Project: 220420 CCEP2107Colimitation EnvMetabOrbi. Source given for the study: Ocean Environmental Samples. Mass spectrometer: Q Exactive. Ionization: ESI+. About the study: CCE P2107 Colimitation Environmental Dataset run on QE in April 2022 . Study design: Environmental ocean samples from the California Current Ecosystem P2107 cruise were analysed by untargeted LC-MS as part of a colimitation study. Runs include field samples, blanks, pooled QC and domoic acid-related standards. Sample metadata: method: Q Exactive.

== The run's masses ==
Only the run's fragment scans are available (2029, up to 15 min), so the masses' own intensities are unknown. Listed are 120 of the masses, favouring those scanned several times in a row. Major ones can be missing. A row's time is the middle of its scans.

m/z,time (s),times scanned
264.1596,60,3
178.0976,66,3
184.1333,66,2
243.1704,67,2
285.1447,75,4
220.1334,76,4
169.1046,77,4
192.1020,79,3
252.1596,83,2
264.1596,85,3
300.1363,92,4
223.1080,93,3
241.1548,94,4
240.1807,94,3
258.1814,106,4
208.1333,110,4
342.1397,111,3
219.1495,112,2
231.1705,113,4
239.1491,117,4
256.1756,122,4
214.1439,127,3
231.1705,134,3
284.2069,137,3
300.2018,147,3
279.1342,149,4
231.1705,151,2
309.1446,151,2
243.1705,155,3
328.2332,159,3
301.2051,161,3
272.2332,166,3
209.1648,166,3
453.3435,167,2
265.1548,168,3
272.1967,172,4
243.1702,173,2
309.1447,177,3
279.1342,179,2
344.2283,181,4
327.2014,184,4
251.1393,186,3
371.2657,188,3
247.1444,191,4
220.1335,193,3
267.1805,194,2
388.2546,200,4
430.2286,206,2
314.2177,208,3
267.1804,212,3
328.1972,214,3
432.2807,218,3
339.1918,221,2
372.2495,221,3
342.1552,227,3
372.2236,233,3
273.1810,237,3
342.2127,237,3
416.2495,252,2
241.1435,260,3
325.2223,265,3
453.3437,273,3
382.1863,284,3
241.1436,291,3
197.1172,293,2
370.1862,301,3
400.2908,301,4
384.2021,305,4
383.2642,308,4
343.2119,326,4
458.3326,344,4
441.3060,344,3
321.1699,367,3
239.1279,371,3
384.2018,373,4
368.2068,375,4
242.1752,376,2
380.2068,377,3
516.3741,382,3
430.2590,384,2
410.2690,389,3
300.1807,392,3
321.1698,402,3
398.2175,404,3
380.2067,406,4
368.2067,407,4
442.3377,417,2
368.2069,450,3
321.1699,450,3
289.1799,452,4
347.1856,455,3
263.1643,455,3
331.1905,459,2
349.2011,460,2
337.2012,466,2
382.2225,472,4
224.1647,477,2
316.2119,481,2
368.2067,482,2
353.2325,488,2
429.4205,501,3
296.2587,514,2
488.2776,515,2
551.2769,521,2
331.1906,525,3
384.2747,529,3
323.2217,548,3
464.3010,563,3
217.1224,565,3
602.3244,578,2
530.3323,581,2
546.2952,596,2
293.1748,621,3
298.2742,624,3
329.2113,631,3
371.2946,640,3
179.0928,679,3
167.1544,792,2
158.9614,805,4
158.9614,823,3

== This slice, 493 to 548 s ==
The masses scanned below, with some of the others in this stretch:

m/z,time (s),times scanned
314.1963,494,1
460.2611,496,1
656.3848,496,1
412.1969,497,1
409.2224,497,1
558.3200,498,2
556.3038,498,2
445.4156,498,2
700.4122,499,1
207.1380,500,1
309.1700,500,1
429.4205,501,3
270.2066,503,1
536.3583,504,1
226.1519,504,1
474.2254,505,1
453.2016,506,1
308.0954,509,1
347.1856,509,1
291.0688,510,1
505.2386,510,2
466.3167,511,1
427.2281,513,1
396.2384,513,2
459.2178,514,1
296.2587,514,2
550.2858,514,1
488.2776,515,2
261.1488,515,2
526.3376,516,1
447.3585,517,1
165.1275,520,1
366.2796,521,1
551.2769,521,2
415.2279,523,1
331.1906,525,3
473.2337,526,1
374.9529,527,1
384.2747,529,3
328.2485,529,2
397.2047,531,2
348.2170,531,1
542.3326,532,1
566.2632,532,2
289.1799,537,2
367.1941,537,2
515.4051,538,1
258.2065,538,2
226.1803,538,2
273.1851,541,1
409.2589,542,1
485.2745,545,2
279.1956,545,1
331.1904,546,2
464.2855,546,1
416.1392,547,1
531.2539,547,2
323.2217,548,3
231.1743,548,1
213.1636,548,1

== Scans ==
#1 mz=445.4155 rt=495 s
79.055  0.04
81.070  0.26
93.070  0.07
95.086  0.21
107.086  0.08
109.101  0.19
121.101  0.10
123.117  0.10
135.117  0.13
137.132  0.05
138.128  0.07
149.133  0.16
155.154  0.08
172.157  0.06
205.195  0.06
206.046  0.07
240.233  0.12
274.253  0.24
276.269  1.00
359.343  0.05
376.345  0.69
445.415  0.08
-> The ion is C29H53N2O+.
Assigned peaks:
445.415 C29H53N2O+ precursor
376.345 C24H44N2O+•
359.343 C24H43N2+ loss of C5H10O
276.269 C19H34N+
274.253 C19H32N+
240.233 C15H30NO+
205.195 C15H25+
155.154 C9H19N2+
149.133 C11H17+
138.128 C9H16N+
137.132 C10H17+
135.117 C10H15+
123.117 C9H15+
109.101 C8H13+
107.086 C8H11+
95.086 C7H11+
93.070 C7H9+
81.070 C6H9+
79.055 C6H7+

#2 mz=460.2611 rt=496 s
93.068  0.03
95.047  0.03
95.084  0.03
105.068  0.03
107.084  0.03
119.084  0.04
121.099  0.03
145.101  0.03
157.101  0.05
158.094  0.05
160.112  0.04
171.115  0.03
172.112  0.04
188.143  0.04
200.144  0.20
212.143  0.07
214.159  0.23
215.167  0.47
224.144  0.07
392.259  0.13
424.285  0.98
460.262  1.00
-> Precursor loses HCl to 424.285. By mass alone: 157.101 C12H13+. Formula: undetermined. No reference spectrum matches.

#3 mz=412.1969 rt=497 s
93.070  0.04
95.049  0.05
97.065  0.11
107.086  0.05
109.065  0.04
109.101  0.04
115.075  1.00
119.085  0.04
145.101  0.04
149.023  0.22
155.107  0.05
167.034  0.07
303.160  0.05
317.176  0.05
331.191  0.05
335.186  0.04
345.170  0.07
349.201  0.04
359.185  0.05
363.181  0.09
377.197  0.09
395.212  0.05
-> Ion C20H30NO8+, likely [M+NH4]+ of C20H26O8; structure open.
Assigned peaks:
335.186 C19H27O5+ loss of CH3NO3
167.034 C8H7O4+
155.107 C9H15O2+
149.023 C8H5O3+
115.075 C6H11O2+
109.101 C8H13+
109.065 C7H9O+
107.086 C8H11+
97.065 C6H9O+
95.049 C6H7O+
93.070 C7H9+

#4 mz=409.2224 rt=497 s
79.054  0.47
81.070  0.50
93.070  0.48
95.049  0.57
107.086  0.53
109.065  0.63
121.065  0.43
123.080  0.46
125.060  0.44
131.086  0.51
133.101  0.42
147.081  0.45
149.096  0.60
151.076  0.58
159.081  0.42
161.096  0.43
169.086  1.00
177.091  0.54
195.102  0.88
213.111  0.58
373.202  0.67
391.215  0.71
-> Ion C22H33O7+, likely [M+H]+ of C22H32O7; structure open.
Assigned peaks:
373.202 C22H29O5+ loss of 2 H2O
213.111 C11H17O4+
195.102 C11H15O3+
177.091 C11H13O2+
169.086 C9H13O3+
161.096 C11H13O+
159.081 C11H11O+
151.076 C9H11O2+
149.096 C10H13O+
147.081 C10H11O+
131.086 C10H11+
125.060 C7H9O2+
123.080 C8H11O+
121.065 C8H9O+
109.065 C7H9O+
107.086 C8H11+
95.049 C6H7O+
93.070 C7H9+
81.070 C6H9+
79.054 C6H7+

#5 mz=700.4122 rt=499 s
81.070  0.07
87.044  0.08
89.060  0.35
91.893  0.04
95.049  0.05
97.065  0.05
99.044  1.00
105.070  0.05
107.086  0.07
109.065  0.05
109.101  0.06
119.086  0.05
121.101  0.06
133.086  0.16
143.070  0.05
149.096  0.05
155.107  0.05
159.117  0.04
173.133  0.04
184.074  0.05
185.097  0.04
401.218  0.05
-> Best ion formula, uncertain: C32H62NO15+.
Assigned peaks:
185.097 C13H13O+
173.133 C13H17+
159.117 C12H15+
155.107 C9H15O2+
149.096 C10H13O+
143.070 C7H11O3+
119.086 C9H11+
109.101 C8H13+
109.065 C7H9O+
107.086 C8H11+
105.070 C8H9+
99.044 C5H7O2+
97.065 C6H9O+
95.049 C6H7O+
89.060 C4H9O2+
87.044 C4H7O2+
81.070 C6H9+

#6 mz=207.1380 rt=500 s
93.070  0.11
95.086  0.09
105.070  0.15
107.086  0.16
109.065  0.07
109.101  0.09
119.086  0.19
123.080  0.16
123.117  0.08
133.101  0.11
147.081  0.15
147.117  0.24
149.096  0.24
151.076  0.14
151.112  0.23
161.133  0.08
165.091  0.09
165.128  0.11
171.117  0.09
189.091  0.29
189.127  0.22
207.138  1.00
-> The ion is C13H19O2+.
Assigned peaks:
207.138 C13H19O2+ precursor
189.127 C13H17O+ loss of H2O
171.117 C13H15+ loss of 2 H2O
165.128 C11H17O+ loss of C2H2O
165.091 C10H13O2+ loss of C3H6
161.133 C12H17+ loss of CH2O2
151.112 C10H15O+ loss of C3H4O
151.076 C9H11O2+ loss of C4H8
149.096 C10H13O+ loss of C3H6O
147.117 C11H15+ loss of C2H4O2
147.081 C10H11O+ loss of C3H8O
123.117 C9H15+ loss of C4H4O2
123.080 C8H11O+ loss of C5H8O
119.086 C9H11+ loss of C4H8O2
109.101 C8H13+ loss of C5H6O2
109.065 C7H9O+ loss of C6H10O
107.086 C8H11+
105.070 C8H9+
95.086 C7H11+
93.070 C7H9+

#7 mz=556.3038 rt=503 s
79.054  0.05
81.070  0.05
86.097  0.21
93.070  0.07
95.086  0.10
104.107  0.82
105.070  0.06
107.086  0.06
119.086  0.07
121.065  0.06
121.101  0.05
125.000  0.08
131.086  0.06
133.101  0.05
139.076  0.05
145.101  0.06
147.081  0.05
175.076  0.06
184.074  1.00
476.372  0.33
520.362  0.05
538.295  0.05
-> The ion is C28H47NO8P+. Likely class: Glycerophospholipids.
Assigned peaks:
538.295 C28H45NO7P+ loss of H2O
184.074 C5H15NO4P+
175.076 C11H11O2+
147.081 C10H11O+
139.076 C8H11O2+
131.086 C10H11+
125.000 C2H6O4P+
121.065 C8H9O+
119.086 C9H11+
107.086 C8H11+
105.070 C8H9+
104.107 C5H14NO+
95.086 C7H11+
93.070 C7H9+
86.097 C5H12N+
81.070 C6H9+
79.054 C6H7+

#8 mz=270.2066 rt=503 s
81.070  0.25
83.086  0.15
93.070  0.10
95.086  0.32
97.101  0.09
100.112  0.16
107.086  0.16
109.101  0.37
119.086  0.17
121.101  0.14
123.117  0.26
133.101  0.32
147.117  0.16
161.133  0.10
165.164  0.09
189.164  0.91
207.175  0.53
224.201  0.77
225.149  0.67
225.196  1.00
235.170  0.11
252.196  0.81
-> The ion is C15H28NO3+.
Assigned peaks:
252.196 C15H26NO2+ loss of H2O
235.170 C15H23O2+ loss of H2O + NH3
225.149 C13H21O3+ loss of C2H7N
224.201 C14H26NO+ loss of CH2O2
207.175 C14H23O+ loss of CH5NO2
189.164 C14H21+
165.164 C12H21+
161.133 C12H17+
147.117 C11H15+
123.117 C9H15+
119.086 C9H11+
109.101 C8H13+
107.086 C8H11+
100.112 C6H14N+
97.101 C7H13+
95.086 C7H11+
93.070 C7H9+
83.086 C6H11+
81.070 C6H9+

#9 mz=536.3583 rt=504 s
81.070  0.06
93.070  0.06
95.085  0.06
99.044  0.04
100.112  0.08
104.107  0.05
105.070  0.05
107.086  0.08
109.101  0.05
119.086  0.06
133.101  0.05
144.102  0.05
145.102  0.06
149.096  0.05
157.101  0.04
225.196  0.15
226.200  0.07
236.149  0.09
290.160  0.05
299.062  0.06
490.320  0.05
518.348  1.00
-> The ion is C30H50NO7+.
Assigned peaks:
518.348 C30H48NO6+ loss of H2O
290.160 C13H24NO6+
236.149 C10H22NO5+
157.101 C12H13+
149.096 C10H13O+
144.102 C7H14NO2+
119.086 C9H11+
109.101 C8H13+
107.086 C8H11+
105.070 C8H9+
104.107 C5H14NO+
100.112 C6H14N+
99.044 C5H7O2+
95.085 C7H11+
93.070 C7H9+
81.070 C6H9+

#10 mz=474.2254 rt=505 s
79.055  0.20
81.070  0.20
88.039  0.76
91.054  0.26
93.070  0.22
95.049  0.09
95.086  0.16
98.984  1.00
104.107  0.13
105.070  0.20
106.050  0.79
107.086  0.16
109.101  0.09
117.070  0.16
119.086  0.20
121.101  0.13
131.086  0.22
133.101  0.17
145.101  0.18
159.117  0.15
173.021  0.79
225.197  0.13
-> By mass alone: 131.086 C10H11+, 119.086 C9H11+, 117.070 C9H9+, 109.101 C8H13+, 107.086 C8H11+, 106.050 C3H8NO3+, 105.070 C8H9+, 104.107 C5H14NO+, 95.086 C7H11+, 95.049 C6H7O+, 93.070 C7H9+, 91.054 C7H7+, 88.039 C3H6NO2+, 81.070 C6H9+, 79.055 C6H7+. Ranked ion formulas (unconfirmed): C22H37NO8P+ 0.42. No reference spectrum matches.

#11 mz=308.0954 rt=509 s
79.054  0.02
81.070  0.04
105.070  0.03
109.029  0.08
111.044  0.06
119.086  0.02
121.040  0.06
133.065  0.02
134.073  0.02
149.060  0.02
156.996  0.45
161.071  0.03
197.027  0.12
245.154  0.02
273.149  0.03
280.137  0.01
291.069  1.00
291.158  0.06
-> The ion is C15H18NO4S+.
Assigned peaks:
291.069 C15H15O4S+ loss of NH3
197.027 C9H9O3S+
156.996 C6H5O3S+
111.044 C6H7O2+
109.029 C6H5O2+

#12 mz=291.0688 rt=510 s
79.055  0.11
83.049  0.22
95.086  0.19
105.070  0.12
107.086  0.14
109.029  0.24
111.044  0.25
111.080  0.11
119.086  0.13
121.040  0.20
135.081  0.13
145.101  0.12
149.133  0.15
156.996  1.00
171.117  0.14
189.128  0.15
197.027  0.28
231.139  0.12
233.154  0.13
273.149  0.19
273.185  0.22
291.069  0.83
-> Likely 4-((4-(Allyloxy)phenyl)sulfonyl)phenol, C=CCOc1ccc(S(=O)(=O)c2ccc(O)cc2)cc1 or a close isomer (C15H14O4S, [M+H]+).
Assigned peaks:
291.069 C15H15O4S+ precursor
197.027 C9H9O3S+ loss of C6H6O
171.117 C13H15+
156.996 C6H5O3S+
135.081 C9H11O+
119.086 C9H11+
111.080 C7H11O+
111.044 C6H7O2+
109.029 C6H5O2+
107.086 C8H11+
105.070 C8H9+
95.086 C7H11+
83.049 C5H7O+
79.055 C6H7+
Possible structures for C15H14O4S [M+H]+ (probability):
28% 4-((4-(Allyloxy)phenyl)sulfonyl)phenol, C=CCOc1ccc(S(=O)(=O)c2ccc(O)cc2)cc1
4% 4-(4-hydroxyphenyl)sulfonyl-2-prop-2-enylphenol, C=CCc1cc(S(=O)(=O)c2ccc(O)cc2)ccc1O
3% 4-(4-prop-1-en-2-yloxyphenyl)sulfonylphenol, C=C(C)Oc1ccc(S(=O)(=O)c2ccc(O)cc2)cc1
65% not listed

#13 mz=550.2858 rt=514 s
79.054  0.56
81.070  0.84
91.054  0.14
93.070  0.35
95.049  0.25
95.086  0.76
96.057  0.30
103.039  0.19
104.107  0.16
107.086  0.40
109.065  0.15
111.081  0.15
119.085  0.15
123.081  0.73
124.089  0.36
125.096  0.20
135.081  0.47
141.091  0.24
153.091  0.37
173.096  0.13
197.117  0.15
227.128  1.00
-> Best ion formula, uncertain: C25H44NO12+.
Assigned peaks:
227.128 C12H19O4+
197.117 C11H17O3+
173.096 C12H13O+
153.091 C9H13O2+
141.091 C8H13O2+
135.081 C9H11O+
125.096 C8H13O+
123.081 C8H11O+
119.085 C9H11+
111.081 C7H11O+
109.065 C7H9O+
107.086 C8H11+
104.107 C5H14NO+
103.039 C4H7O3+
95.086 C7H11+
95.049 C6H7O+
93.070 C7H9+
91.054 C7H7+
81.070 C6H9+
79.054 C6H7+

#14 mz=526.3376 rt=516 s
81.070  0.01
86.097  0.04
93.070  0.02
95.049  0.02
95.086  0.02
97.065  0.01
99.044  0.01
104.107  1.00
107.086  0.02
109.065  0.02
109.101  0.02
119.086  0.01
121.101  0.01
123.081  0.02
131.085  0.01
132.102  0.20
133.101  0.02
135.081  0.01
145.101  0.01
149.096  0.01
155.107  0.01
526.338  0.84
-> The ion is C28H48NO8+.
Assigned peaks:
526.338 C28H48NO8+ precursor
132.102 C6H14NO2+
104.107 C5H14NO+
86.097 C5H12N+

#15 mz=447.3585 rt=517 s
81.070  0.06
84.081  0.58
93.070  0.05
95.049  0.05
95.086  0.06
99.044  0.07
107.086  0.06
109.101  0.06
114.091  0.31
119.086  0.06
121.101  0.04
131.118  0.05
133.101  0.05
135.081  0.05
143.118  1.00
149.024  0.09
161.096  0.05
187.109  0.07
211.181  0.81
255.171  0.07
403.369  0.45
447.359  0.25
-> Ion C27H47N2O3+, likely [M+H]+ of C27H46N2O3; structure open.
Assigned peaks:
447.359 C27H47N2O3+ precursor
403.369 C26H47N2O+ loss of CO2
255.171 C13H23N2O3+
211.181 C12H23N2O+
187.109 C8H15N2O3+
161.096 C11H13O+
149.024 C8H5O3+
143.118 C7H15N2O+
135.081 C9H11O+
131.118 C6H15N2O+
119.086 C9H11+
114.091 C6H12NO+
109.101 C8H13+
107.086 C8H11+
99.044 C5H7O2+
95.086 C7H11+
95.049 C6H7O+
93.070 C7H9+
84.081 C5H10N+
81.070 C6H9+

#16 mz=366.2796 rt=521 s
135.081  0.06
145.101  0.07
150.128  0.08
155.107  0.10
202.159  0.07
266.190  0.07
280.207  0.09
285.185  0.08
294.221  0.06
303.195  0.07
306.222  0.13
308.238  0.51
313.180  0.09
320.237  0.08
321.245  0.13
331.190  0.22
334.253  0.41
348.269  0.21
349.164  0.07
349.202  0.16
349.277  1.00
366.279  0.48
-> Ion C25H36NO+, likely [M+H]+ of C25H35NO; structure open.
Assigned peaks:
366.279 C25H36NO+ precursor
349.277 C25H35N+•
348.269 C25H34N+ loss of H2O
334.253 C24H32N+ loss of CH4O
321.245 C23H31N+•
320.237 C23H30N+ loss of C2H6O
308.238 C22H30N+ loss of C3H6O
306.222 C22H28N+ loss of C3H8O
294.221 C21H28N+ loss of C4H8O
280.207 C20H26N+ loss of C5H10O
266.190 C19H24N+
202.159 C14H20N+
150.128 C10H16N+
135.081 C9H11O+

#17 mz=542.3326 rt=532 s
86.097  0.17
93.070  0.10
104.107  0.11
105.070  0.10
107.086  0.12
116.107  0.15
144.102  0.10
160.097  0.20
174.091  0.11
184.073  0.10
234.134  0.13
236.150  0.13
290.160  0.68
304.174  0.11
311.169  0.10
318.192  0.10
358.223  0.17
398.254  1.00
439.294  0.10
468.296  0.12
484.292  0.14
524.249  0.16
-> Best ion formula, uncertain: C28H48NO9+.
Assigned peaks:
484.292 C25H42NO8+ loss of C3H6O
468.296 C25H42NO7+ loss of C3H6O2
439.294 C24H41NO6+•
398.254 C21H36NO6+
358.223 C18H32NO6+
318.192 C15H28NO6+
290.160 C13H24NO6+
236.150 C10H22NO5+
234.134 C10H20NO5+
174.091 C11H12NO+
160.097 C7H14NO3+
144.102 C7H14NO2+
116.107 C6H14NO+
107.086 C8H11+
105.070 C8H9+
104.107 C5H14NO+
93.070 C7H9+
86.097 C5H12N+

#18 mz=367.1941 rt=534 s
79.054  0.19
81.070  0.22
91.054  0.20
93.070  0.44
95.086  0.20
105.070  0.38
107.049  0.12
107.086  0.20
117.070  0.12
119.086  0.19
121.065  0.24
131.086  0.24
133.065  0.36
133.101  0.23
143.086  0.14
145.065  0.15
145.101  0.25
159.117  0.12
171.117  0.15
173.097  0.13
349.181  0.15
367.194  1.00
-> Formula only (level 4): C20H30O4S, [M+H]+.
Assigned peaks:
367.194 C20H31O4S+ precursor
173.097 C12H13O+
171.117 C13H15+
159.117 C12H15+
145.065 C10H9O+
143.086 C11H11+
133.065 C9H9O+
131.086 C10H11+
121.065 C8H9O+
119.086 C9H11+
117.070 C9H9+
107.086 C8H11+
107.049 C7H7O+
105.070 C8H9+
95.086 C7H11+
93.070 C7H9+
91.054 C7H7+
81.070 C6H9+
79.054 C6H7+

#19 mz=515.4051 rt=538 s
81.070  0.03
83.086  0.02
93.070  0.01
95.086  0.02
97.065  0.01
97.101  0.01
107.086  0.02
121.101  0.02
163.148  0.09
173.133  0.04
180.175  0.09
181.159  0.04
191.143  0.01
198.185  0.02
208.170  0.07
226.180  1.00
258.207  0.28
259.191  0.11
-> Best ion formula, uncertain: C28H55N2O6+.
Assigned peaks:
259.191 C14H27O4+
258.207 C14H28NO3+
226.180 C13H24NO2+
208.170 C13H22NO+
181.159 C12H21O+
180.175 C12H22N+
163.148 C12H19+
Possible structures for C14H27NO3 [2M+H]+ (probability):
12% COC(=O)CCCCCCCCCCCC(N)=O (in silico)
5% 14-amino-14-oxotetradecanoic acid, NC(=O)CCCCCCCCCCCCC(=O)O (in silico)
83% not listed

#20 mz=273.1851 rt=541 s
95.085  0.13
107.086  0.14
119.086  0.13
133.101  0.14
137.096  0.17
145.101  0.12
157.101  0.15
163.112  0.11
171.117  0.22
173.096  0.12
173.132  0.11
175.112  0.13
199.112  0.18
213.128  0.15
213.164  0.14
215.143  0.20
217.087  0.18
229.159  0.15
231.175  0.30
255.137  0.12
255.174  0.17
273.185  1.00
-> The ion is C18H25O2+.
Assigned peaks:
273.185 C18H25O2+ precursor
255.174 C18H23O+ loss of H2O
231.175 C16H23O+ loss of C2H2O
229.159 C16H21O+ loss of C2H4O
215.143 C15H19O+ loss of C3H6O
213.164 C16H21+ loss of C2H4O2
213.128 C15H17O+ loss of C3H8O
199.112 C14H15O+ loss of C4H10O
175.112 C12H15O+ loss of C6H10O
173.132 C13H17+
173.096 C12H13O+
171.117 C13H15+
163.112 C11H15O+
157.101 C12H13+
137.096 C9H13O+
119.086 C9H11+
107.086 C8H11+
95.085 C7H11+

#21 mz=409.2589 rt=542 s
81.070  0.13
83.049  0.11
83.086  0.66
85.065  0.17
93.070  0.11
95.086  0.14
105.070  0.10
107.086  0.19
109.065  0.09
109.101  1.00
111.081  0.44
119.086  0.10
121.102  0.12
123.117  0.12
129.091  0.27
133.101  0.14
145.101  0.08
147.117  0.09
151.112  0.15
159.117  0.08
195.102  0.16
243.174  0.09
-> Ion C23H37O6+, likely [M+H]+ of C23H36O6; structure open.
Assigned peaks:
243.174 C17H23O+
195.102 C11H15O3+
159.117 C12H15+
151.112 C10H15O+
147.117 C11H15+
129.091 C7H13O2+
123.117 C9H15+
119.086 C9H11+
111.081 C7H11O+
109.101 C8H13+
109.065 C7H9O+
107.086 C8H11+
105.070 C8H9+
95.086 C7H11+
93.070 C7H9+
85.065 C5H9O+
83.086 C6H11+
83.049 C5H7O+
81.070 C6H9+

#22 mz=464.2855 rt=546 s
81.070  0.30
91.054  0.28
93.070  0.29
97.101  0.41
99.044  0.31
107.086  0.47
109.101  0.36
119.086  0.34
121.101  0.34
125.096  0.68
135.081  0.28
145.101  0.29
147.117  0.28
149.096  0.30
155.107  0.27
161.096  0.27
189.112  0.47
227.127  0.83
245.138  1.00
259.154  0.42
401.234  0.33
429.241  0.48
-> The ion is C22H42NO9+.
Assigned peaks:
259.154 C13H23O5+
245.138 C12H21O5+
227.127 C12H19O4+
189.112 C9H17O4+
161.096 C11H13O+
155.107 C9H15O2+
149.096 C10H13O+
147.117 C11H15+
135.081 C9H11O+
125.096 C8H13O+
119.086 C9H11+
109.101 C8H13+
107.086 C8H11+
99.044 C5H7O2+
97.101 C7H13+
93.070 C7H9+
91.054 C7H7+
81.070 C6H9+

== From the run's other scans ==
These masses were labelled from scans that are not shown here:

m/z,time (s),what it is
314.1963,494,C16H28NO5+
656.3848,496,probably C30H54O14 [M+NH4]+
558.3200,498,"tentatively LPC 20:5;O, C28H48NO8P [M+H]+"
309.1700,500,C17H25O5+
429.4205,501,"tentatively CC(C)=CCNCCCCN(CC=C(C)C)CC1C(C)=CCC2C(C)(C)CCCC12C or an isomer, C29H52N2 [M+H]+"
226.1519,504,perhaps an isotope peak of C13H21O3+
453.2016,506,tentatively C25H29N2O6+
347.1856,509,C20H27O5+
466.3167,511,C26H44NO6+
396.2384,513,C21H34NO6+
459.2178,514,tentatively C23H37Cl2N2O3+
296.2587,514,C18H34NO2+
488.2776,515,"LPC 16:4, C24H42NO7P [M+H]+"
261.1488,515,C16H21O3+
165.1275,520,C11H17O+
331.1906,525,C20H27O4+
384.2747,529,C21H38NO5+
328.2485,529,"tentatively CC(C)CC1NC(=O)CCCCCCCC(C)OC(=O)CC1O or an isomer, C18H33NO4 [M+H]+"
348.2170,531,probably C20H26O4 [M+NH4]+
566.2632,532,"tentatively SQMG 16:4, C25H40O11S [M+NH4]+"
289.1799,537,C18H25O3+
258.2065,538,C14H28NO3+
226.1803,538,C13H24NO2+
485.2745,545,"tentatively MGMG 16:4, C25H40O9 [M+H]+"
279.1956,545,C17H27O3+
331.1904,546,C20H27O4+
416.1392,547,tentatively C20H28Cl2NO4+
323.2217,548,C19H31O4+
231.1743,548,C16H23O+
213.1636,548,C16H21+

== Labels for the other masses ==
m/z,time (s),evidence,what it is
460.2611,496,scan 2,unassigned
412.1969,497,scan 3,probably C20H26O8 [M+NH4]+
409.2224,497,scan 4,probably C22H32O7 [M+H]+
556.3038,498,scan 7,C28H47NO8P+
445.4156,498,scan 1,C29H53N2O+
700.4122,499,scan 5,tentatively C32H62NO15+
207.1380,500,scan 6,C13H19O2+
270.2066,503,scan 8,C15H28NO3+
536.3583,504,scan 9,C30H50NO7+
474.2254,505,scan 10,unassigned
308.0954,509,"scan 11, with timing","probably [M+NH4]+ of the molecule that gives 291.0688 (likely 4-((4-(Allyloxy)phenyl)sulfonyl)phenol or an isomer), usually a lab contaminant"
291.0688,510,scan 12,"likely 4-((4-(Allyloxy)phenyl)sulfonyl)phenol or an isomer, C15H14O4S [M+H]+, usually a lab contaminant"
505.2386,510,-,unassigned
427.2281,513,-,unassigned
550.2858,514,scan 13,tentatively C25H44NO12+
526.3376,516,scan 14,C28H48NO8+
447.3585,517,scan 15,probably C27H46N2O3 [M+H]+
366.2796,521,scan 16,probably C25H35NO [M+H]+
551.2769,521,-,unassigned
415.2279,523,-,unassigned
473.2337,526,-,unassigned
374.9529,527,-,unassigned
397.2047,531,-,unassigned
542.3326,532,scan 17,tentatively C28H48NO9+
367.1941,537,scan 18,probably C20H30O4S [M+H]+
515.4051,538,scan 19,tentatively C28H55N2O6+
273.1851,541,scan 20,C18H25O2+
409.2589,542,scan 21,probably C23H36O6 [M+H]+
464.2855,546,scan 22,C22H42NO9+
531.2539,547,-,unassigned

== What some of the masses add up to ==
- At 510 s, 2 masses probably come from one molecule, likely 4-((4-(Allyloxy)phenyl)sulfonyl)phenol or an isomer (C15H14O4S), usually a lab contaminant: 291.0688 [M+H]+ and 308.0954 [M+NH4]+.